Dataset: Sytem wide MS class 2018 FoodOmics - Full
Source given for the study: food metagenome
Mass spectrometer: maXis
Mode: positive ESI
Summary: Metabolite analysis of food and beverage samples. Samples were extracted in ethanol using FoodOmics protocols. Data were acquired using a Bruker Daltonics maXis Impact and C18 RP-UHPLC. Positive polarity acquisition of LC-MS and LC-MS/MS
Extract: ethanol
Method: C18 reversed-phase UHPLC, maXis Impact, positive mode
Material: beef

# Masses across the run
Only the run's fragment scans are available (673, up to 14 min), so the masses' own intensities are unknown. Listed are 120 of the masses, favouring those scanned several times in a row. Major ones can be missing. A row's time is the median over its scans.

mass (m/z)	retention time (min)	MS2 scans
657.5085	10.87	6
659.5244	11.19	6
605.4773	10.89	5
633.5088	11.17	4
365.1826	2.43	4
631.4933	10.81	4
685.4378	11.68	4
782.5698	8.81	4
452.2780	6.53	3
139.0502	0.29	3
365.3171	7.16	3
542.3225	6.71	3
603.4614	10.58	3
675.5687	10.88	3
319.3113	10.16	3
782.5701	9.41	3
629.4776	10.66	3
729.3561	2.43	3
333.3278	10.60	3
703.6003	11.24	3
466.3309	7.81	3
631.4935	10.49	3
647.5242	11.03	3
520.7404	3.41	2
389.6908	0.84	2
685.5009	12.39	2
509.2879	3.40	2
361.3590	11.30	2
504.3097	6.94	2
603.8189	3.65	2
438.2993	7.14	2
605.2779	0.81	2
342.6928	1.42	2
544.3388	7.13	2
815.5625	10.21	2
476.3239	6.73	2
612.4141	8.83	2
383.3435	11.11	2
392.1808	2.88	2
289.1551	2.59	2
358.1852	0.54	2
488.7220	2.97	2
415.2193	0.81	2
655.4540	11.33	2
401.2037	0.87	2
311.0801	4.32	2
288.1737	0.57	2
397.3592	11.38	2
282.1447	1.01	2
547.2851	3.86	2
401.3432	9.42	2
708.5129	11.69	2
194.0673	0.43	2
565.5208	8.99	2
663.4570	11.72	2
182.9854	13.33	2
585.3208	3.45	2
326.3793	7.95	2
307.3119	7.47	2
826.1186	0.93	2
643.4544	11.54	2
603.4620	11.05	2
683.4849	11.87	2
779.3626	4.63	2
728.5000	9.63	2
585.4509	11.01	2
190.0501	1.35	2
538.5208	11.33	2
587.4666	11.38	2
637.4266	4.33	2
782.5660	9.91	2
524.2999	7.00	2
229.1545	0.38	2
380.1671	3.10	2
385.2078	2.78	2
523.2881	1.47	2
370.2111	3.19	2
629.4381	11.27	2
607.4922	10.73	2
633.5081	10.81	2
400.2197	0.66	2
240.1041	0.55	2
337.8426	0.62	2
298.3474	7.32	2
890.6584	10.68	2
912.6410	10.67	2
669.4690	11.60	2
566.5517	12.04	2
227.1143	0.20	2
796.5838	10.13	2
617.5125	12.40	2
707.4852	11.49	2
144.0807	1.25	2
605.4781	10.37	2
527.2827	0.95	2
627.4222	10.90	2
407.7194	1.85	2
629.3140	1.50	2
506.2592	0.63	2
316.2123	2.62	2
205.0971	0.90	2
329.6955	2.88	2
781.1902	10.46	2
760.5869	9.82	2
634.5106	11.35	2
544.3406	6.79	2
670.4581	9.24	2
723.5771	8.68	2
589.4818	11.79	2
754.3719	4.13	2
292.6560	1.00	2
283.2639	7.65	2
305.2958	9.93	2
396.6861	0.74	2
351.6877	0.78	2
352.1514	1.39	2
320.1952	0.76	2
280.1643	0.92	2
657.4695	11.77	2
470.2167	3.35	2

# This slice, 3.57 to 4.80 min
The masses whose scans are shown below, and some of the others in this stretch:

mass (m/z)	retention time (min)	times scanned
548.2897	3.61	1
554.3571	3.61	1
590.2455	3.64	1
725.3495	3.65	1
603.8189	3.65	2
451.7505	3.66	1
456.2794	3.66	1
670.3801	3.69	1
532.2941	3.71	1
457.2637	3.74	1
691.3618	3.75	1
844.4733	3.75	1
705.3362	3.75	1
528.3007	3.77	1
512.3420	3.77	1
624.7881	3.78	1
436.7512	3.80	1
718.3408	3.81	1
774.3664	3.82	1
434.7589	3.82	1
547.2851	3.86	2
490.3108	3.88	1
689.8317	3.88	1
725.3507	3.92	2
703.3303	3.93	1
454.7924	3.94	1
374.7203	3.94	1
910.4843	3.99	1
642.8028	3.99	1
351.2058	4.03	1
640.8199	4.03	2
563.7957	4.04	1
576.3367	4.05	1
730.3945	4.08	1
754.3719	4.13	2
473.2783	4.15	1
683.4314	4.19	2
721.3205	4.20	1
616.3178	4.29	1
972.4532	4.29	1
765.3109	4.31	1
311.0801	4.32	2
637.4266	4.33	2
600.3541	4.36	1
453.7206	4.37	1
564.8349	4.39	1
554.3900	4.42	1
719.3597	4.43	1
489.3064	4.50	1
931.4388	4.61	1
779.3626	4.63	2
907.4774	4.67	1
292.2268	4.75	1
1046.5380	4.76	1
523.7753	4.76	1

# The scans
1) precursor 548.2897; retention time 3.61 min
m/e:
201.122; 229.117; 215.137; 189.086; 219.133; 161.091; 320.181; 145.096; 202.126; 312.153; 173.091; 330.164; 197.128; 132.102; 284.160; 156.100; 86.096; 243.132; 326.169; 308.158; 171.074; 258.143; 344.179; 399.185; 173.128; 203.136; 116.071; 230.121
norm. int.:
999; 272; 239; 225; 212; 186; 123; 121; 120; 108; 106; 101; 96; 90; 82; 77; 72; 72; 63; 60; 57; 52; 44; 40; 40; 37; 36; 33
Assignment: Ion C23H42N5O10+, likely [M+H]+ of C23H41N5O10; structure open. Estimated probability 0.97.
Assigned peaks: 86.096 C5H12N+ | 132.102 C6H14NO2+ | 173.091 C7H13N2O3+ | 197.128 C10H17N2O2+ | 229.117 C8H15N5O3+• | 284.160 C13H22N3O4+ | 320.181 C13H26N3O6+ | 326.169 C10H24N5O7+

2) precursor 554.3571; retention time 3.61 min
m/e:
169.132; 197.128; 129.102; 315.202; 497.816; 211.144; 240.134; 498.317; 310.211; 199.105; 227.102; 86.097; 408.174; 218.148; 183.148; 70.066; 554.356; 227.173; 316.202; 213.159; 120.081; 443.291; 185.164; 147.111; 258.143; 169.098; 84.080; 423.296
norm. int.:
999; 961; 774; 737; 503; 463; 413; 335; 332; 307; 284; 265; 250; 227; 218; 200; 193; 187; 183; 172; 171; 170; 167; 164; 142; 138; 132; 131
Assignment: By mass alone: 120.081 C8H10N+, 86.097 C5H12N+, 84.080 C5H10N+, 70.066 C4H8N+. Often a marker: 120.081 (phenylalanine immonium), 86.097 (leucine or isoleucine immonium), 70.066 (proline immonium); isomers are possible. Formula: undetermined. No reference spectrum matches.

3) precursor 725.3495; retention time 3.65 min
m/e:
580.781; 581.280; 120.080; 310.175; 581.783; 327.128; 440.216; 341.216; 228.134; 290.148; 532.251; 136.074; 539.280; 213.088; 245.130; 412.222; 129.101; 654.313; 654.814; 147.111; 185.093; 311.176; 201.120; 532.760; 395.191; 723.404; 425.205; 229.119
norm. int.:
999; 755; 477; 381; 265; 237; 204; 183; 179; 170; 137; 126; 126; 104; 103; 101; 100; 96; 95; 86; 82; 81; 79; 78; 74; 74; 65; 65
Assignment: By mass alone: 120.080 C8H10N+. Often a marker: 120.080 (phenylalanine immonium); isomers are possible. Formula: undetermined. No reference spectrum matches.

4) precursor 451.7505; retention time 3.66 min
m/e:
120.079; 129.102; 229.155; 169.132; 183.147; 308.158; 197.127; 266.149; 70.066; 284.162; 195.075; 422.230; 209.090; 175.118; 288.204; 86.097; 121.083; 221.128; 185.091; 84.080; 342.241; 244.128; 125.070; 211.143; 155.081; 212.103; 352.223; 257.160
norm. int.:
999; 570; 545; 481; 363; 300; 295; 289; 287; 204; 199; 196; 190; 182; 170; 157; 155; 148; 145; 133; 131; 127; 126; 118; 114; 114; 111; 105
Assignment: By mass alone: 86.097 C5H12N+, 84.080 C5H10N+, 70.066 C4H8N+. Often a marker: 86.097 (leucine or isoleucine immonium), 70.066 (proline immonium); isomers are possible. Formula: undetermined. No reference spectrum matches.

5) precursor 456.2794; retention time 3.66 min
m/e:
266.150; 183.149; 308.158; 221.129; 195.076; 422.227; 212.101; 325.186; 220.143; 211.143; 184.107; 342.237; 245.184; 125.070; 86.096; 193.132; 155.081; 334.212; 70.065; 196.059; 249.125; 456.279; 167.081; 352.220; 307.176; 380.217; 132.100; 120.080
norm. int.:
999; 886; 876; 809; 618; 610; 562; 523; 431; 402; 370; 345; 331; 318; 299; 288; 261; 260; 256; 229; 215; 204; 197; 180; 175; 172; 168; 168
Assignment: Ion C21H38N5O6+, likely [M+H]+ of C21H37N5O6; structure open. Estimated probability 0.99.
Assigned peaks: 70.065 C4H8N+ | 86.096 C5H12N+ | 120.080 C8H10N+ | 155.081 C7H11N2O2+ | 167.081 C8H11N2O2+ | 195.076 C7H9N5O2+• | 196.059 C7H8N4O3+• | 221.129 C12H17N2O2+ | 249.125 C13H17N2O3+ | 266.150 C13H20N3O3+ | 307.176 C15H23N4O3+ | 308.158 C10H22N5O6+ | 325.186 C15H25N4O4+ | 334.212 C18H28N3O3+ | 342.237 C17H32N3O4+ | 352.220 C13H30N5O6+ | 380.217 C19H30N3O5+ | 456.279 C21H38N5O6+ (precursor)
Ranked candidates for C21H37N5O6 [M+H]+: CC(C)CC(NC(=O)C(CC(C)C)NC(=O)C1CCCN1C(=O)C(N)CC(N)=O)C(=O)O (in silico) 6% | CCC(C)C(NC(=O)C(CC(C)C)NC(=O)C1CCCN1C(=O)C(N)CC(N)=O)C(=O)O (in silico) 4% | CCC(C)C(NC(=O)C1CCCN1C(=O)C(N)CC(N)=O)C(=O)NC(CC(C)C)C(=O)O (in silico) 3% | something else 87%

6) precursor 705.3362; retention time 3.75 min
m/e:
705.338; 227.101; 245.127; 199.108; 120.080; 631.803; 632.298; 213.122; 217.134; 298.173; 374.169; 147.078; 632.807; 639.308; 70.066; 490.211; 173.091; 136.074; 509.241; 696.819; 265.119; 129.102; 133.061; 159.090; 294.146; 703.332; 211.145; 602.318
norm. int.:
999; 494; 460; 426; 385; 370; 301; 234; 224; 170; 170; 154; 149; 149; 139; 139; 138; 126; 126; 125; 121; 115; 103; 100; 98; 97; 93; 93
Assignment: Formula only (level 4): C38H43F3N6O4, [M+H]+.
Assigned peaks: 70.066 C4H8N+ | 129.102 C6H13N2O+ | 133.061 C4H9N2O3+ | 147.078 C5H11N2O3+ | 199.108 C9H15N2O3+ | 213.122 C8H16F3N2O+ | 227.101 C8H14F3N2O2+ | 245.127 C12H16F3N2+

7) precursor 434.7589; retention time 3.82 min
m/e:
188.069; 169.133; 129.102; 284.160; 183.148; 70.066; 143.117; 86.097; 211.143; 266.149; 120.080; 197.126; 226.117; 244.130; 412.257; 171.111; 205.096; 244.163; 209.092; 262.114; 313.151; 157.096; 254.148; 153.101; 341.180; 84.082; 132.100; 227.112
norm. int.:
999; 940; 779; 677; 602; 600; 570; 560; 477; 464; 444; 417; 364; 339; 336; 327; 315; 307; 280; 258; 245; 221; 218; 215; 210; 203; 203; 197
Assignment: By mass alone: 86.097 C5H12N+, 84.082 C5H10N+, 70.066 C4H8N+. Often a marker: 86.097 (leucine or isoleucine immonium), 84.082 (lysine or pipecolate immonium), 70.066 (proline immonium); isomers are possible. Formula: undetermined. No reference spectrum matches.

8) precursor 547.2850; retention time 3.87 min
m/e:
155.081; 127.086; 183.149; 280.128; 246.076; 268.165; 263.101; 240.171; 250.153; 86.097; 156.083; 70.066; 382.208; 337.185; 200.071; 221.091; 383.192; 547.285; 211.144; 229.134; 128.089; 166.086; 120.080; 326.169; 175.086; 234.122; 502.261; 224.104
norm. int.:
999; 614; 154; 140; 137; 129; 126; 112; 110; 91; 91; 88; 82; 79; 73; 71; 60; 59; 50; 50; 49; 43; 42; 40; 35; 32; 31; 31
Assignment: Ion C26H39N6O7+, likely [M+H]+ of C26H38N6O7; structure open. Estimated probability 0.92.
Assigned peaks: 70.066 C4H8N+ | 86.097 C5H12N+ | 120.080 C8H10N+ | 155.081 C7H11N2O2+ | 183.149 C10H19N2O+ | 200.071 C12H10NO2+ | 211.144 C11H19N2O2+ | 229.134 C14H17N2O+ | 240.171 C12H22N3O2+ | 246.076 C13H12NO4+ | 268.165 C13H22N3O3+ | 326.169 C10H24N5O7+ | 382.208 C17H28N5O5+ | 383.192 C17H27N4O6+ | 547.285 C26H39N6O7+ (precursor)
Ranked candidates for C26H38N6O7 [M+H]+: CC(C)CC(NC(=O)C1CCCN1C(=O)CN)C(=O)NC(CC(N)=O)C(=O)NC(Cc1ccccc1)C(=O)O (in silico) 15% | something else 85%

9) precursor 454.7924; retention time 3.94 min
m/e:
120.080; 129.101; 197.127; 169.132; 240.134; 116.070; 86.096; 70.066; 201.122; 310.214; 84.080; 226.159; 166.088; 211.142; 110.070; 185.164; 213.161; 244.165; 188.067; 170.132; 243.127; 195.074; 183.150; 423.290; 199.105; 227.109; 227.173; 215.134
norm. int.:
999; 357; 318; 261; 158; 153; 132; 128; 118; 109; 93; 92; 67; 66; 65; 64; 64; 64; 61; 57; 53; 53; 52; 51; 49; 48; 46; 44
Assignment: By mass alone: 120.080 C8H10N+, 116.070 C5H10NO2+, 86.096 C5H12N+, 70.066 C4H8N+. Often a marker: 120.080 (phenylalanine immonium); isomers are possible. Formula: undetermined. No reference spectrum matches.

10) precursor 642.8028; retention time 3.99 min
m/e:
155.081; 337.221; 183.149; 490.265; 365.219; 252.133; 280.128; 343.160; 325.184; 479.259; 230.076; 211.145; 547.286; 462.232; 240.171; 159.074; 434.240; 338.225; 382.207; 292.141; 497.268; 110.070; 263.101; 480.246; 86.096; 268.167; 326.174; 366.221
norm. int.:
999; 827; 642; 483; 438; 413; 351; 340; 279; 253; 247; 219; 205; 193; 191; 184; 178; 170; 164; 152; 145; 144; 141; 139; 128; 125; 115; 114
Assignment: By mass alone: 86.096 C5H12N+. Formula: undetermined. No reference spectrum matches.

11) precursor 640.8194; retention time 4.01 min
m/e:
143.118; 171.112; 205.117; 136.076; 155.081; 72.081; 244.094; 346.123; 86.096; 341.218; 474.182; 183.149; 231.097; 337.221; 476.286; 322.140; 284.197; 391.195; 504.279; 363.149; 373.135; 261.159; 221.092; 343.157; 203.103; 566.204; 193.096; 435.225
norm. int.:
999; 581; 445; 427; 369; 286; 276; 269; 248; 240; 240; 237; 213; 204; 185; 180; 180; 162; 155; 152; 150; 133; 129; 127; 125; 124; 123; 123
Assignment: By mass alone: 86.096 C5H12N+, 72.081 C4H10N+. Often a marker: 86.096 (leucine or isoleucine immonium); isomers are possible. Formula: undetermined. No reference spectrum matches.

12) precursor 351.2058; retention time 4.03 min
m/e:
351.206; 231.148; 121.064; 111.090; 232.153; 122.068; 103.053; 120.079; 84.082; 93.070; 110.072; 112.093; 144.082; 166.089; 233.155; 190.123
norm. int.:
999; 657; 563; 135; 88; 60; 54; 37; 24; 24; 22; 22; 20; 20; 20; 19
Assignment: Ion formula C22H27N2O2+; adduct and structure open. Estimated probability 0.99.
Assigned peaks: 103.053 C8H7+ | 121.064 C8H9O+ | 231.148 C14H19N2O+ | 351.206 C22H27N2O2+ (precursor)

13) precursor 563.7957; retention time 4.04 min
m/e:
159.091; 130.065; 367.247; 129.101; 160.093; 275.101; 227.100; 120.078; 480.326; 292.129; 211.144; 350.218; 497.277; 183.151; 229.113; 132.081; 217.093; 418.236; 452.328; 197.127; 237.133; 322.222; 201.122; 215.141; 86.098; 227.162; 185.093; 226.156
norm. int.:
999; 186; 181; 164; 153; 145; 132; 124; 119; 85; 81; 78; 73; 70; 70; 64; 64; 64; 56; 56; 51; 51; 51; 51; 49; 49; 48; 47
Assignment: By mass alone: 132.081 C9H10N+, 130.065 C9H8N+. Often a marker: 130.065 (indole methylene); isomers are possible. Formula: undetermined. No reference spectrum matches.

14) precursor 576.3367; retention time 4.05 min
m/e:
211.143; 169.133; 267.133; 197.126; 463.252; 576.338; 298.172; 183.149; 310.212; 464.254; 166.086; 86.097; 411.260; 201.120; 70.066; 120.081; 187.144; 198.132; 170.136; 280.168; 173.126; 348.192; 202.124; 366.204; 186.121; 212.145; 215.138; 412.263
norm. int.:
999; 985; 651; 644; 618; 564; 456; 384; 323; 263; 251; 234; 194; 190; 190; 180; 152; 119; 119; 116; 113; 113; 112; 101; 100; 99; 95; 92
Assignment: By mass alone: 120.081 C8H10N+, 86.097 C5H12N+, 70.066 C4H8N+. Often a marker: 120.081 (phenylalanine immonium), 86.097 (leucine or isoleucine immonium), 70.066 (proline immonium); isomers are possible. Formula: undetermined. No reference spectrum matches.

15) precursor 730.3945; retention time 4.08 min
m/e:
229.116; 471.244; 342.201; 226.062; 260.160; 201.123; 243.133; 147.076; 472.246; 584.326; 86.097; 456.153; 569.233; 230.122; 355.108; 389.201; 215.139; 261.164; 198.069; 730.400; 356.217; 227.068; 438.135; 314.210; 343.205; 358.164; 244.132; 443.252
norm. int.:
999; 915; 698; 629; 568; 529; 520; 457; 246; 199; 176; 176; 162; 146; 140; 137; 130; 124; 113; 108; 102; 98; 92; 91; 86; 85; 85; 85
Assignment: By mass alone: 147.076 C5H11N2O3+, 86.097 C5H12N+. Often a marker: 86.097 (leucine or isoleucine immonium); isomers are possible. Formula: undetermined. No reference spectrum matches.

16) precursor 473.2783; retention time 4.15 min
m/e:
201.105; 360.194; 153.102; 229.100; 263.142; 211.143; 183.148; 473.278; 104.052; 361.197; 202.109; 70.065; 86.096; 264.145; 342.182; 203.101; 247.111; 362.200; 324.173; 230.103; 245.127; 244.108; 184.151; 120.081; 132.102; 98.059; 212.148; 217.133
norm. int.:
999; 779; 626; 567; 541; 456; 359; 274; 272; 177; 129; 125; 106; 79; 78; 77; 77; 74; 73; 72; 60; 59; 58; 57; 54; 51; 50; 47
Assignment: Ion C22H41N4O5S+, likely [M+H]+ of C22H40N4O5S; structure open. Estimated probability 0.99.
Assigned peaks: 70.065 C4H8N+ | 86.096 C5H12N+ | 120.081 C8H10N+ | 132.102 C6H14NO2+ | 153.102 C8H13N2O+ | 211.143 C11H19N2O2+ | 217.133 C13H17N2O+ | 229.100 C10H17N2O2S+ | 244.108 C13H14N3O2+ | 324.173 C16H26N3O2S+ | 360.194 C16H30N3O4S+ | 473.278 C22H41N4O5S+ (precursor)
Ranked candidates for C22H40N4O5S [M+H]+: CCC(C)C(N)C(=O)N1CCCC1C(=O)NC(CCSC)C(=O)NC(CC(C)C)C(=O)O (in silico) 4% | CCC(C)C(N)C(=O)N1CCCC1C(=O)NC(CCSC)C(=O)NC(C(=O)O)C(C)CC (in silico) 4% | CCC(C)C(NC(=O)C(CCSC)NC(=O)C1CCCN1C(=O)C(N)CC(C)C)C(=O)O (in silico) 3% | something else 89%

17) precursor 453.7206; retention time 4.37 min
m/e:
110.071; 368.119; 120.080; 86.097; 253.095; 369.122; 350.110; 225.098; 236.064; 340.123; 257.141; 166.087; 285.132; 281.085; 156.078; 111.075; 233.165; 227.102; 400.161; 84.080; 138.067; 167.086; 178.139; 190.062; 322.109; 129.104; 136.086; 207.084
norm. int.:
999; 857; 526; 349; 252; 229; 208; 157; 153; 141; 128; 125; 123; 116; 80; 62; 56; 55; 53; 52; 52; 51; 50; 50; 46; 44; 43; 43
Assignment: By mass alone: 166.087 C9H12NO2+, 110.071 C5H8N3+, 86.097 C5H12N+. Often a marker: 110.071 (histidine immonium), 86.097 (leucine or isoleucine immonium); isomers are possible. Formula: undetermined. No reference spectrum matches.

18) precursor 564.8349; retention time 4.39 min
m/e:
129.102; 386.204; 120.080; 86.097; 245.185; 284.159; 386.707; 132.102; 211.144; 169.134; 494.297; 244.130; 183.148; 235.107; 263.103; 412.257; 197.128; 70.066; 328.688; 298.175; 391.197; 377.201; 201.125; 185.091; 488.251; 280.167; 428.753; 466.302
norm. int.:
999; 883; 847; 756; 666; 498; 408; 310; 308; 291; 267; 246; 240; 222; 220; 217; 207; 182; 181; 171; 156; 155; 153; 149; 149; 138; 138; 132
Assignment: By mass alone: 86.097 C5H12N+, 70.066 C4H8N+. Often a marker: 86.097 (leucine or isoleucine immonium), 70.066 (proline immonium); isomers are possible. Formula: undetermined. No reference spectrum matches.

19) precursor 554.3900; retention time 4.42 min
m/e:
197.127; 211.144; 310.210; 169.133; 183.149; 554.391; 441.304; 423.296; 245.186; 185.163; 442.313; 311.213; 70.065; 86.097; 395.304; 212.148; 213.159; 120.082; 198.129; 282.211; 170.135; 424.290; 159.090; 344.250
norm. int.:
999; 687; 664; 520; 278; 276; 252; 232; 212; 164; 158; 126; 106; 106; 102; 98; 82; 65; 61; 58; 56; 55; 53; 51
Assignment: Ion C28H52N5O6+, likely [M+H]+ of C28H51N5O6; structure open. Estimated probability 0.99.
Assigned peaks: 70.065 C4H8N+ | 86.097 C5H12N+ | 120.082 C8H10N+ | 183.149 C10H19N2O+ | 197.127 C8H15N5O+• | 211.144 C11H19N2O2+ | 245.186 C12H25N2O3+ | 310.210 C11H28N5O5+ | 423.296 C22H39N4O4+ | 424.290 C21H38N5O4+ | 554.391 C28H52N5O6+ (precursor)

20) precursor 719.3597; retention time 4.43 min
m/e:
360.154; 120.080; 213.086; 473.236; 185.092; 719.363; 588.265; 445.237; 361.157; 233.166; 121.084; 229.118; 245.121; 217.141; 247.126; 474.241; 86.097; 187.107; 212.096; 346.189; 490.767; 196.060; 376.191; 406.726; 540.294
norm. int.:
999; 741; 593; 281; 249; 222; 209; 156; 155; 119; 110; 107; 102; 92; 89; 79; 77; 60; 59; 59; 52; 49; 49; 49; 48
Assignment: Ion C34H51N6O11+, likely [M+H]+ of C34H50N6O11; structure open. Estimated probability 0.97.
Assigned peaks: 86.097 C5H12N+ | 185.092 C8H13N2O3+ | 187.107 C8H15N2O3+ | 217.141 C7H17N6O2+ | 229.118 C10H17N2O4+ | 233.166 C14H21N2O+ | 445.237 C29H33O4+ | 588.265 C28H38N5O9+ | 719.363 C34H51N6O11+ (precursor)

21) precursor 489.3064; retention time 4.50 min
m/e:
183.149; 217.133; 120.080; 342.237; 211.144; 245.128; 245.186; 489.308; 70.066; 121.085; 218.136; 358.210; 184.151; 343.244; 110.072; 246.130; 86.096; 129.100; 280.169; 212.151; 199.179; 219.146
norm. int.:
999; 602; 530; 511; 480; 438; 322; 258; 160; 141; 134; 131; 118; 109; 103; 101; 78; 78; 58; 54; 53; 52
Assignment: Ion C26H41N4O5+, likely [M+H]+ of C26H40N4O5; structure open. Estimated probability 0.97.
Assigned peaks: 70.066 C4H8N+ | 86.096 C5H12N+ | 110.072 C5H8N3+ | 183.149 C10H19N2O+ | 211.144 C11H19N2O2+ | 217.133 C13H17N2O+ | 219.146 C8H19N4O3+ | 245.128 C14H17N2O2+ | 245.186 C12H25N2O3+ | 280.169 C19H22NO+ | 489.308 C26H41N4O5+ (precursor)

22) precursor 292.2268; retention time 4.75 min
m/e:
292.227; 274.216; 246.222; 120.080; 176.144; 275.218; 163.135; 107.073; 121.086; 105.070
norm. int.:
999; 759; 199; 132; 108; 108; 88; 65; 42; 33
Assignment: Ion C18H30NO2+, likely [M+H]+ of C18H29NO2; structure open. Estimated probability 0.99.
Assigned peaks: 105.070 C8H9+ | 120.080 C8H10N+ | 163.135 C11H17N+• | 176.144 C12H18N+ | 246.222 C17H28N+ | 274.216 C18H28NO+ | 292.227 C18H30NO2+ (precursor)

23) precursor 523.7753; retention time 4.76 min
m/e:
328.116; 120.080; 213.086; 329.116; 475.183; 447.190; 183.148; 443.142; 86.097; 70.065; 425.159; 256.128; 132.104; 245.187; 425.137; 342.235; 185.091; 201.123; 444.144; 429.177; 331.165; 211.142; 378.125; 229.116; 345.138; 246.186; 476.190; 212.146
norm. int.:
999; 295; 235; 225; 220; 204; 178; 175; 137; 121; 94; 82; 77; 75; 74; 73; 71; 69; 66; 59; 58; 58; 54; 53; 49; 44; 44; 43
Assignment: By mass alone: 120.080 C8H10N+, 86.097 C5H12N+, 70.065 C4H8N+. Often a marker: 120.080 (phenylalanine immonium); isomers are possible. Formula: undetermined. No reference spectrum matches.

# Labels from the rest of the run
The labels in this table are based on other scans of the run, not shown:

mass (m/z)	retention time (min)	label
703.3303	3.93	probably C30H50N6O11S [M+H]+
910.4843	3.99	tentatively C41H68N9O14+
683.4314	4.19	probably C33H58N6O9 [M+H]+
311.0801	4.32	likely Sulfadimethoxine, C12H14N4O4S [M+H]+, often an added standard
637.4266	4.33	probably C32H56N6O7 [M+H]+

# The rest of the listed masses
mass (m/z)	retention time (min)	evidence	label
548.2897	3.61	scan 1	probably C23H41N5O10 [M+H]+
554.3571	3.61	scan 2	unassigned
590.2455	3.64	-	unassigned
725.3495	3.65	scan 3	unassigned
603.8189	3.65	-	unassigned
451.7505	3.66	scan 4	unassigned
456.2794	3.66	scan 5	probably C21H37N5O6 [M+H]+
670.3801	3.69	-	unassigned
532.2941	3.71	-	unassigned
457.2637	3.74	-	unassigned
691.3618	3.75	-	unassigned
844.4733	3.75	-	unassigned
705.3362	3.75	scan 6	probably C38H43F3N6O4 [M+H]+
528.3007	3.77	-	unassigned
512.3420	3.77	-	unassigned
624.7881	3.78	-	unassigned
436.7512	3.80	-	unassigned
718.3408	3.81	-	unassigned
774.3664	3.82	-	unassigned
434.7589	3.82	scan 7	unassigned
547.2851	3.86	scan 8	probably C26H38N6O7 [M+H]+
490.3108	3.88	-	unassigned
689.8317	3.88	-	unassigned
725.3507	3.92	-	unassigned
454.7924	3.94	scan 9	unassigned
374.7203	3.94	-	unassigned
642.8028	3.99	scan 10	unassigned
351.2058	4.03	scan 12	C22H27N2O2+
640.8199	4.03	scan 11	unassigned
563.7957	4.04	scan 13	unassigned
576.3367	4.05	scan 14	unassigned
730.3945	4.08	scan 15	unassigned
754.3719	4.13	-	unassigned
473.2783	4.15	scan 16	probably C22H40N4O5S [M+H]+
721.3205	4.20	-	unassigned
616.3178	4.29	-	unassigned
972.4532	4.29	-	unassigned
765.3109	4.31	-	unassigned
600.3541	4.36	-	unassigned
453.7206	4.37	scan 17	unassigned
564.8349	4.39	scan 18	unassigned
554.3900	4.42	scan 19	probably C28H51N5O6 [M+H]+
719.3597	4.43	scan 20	probably C34H50N6O11 [M+H]+
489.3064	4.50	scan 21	probably C26H40N4O5 [M+H]+
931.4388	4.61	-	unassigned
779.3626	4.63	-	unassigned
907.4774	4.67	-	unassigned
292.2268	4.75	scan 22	probably C18H29NO2 [M+H]+
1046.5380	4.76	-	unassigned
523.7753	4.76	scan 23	unassigned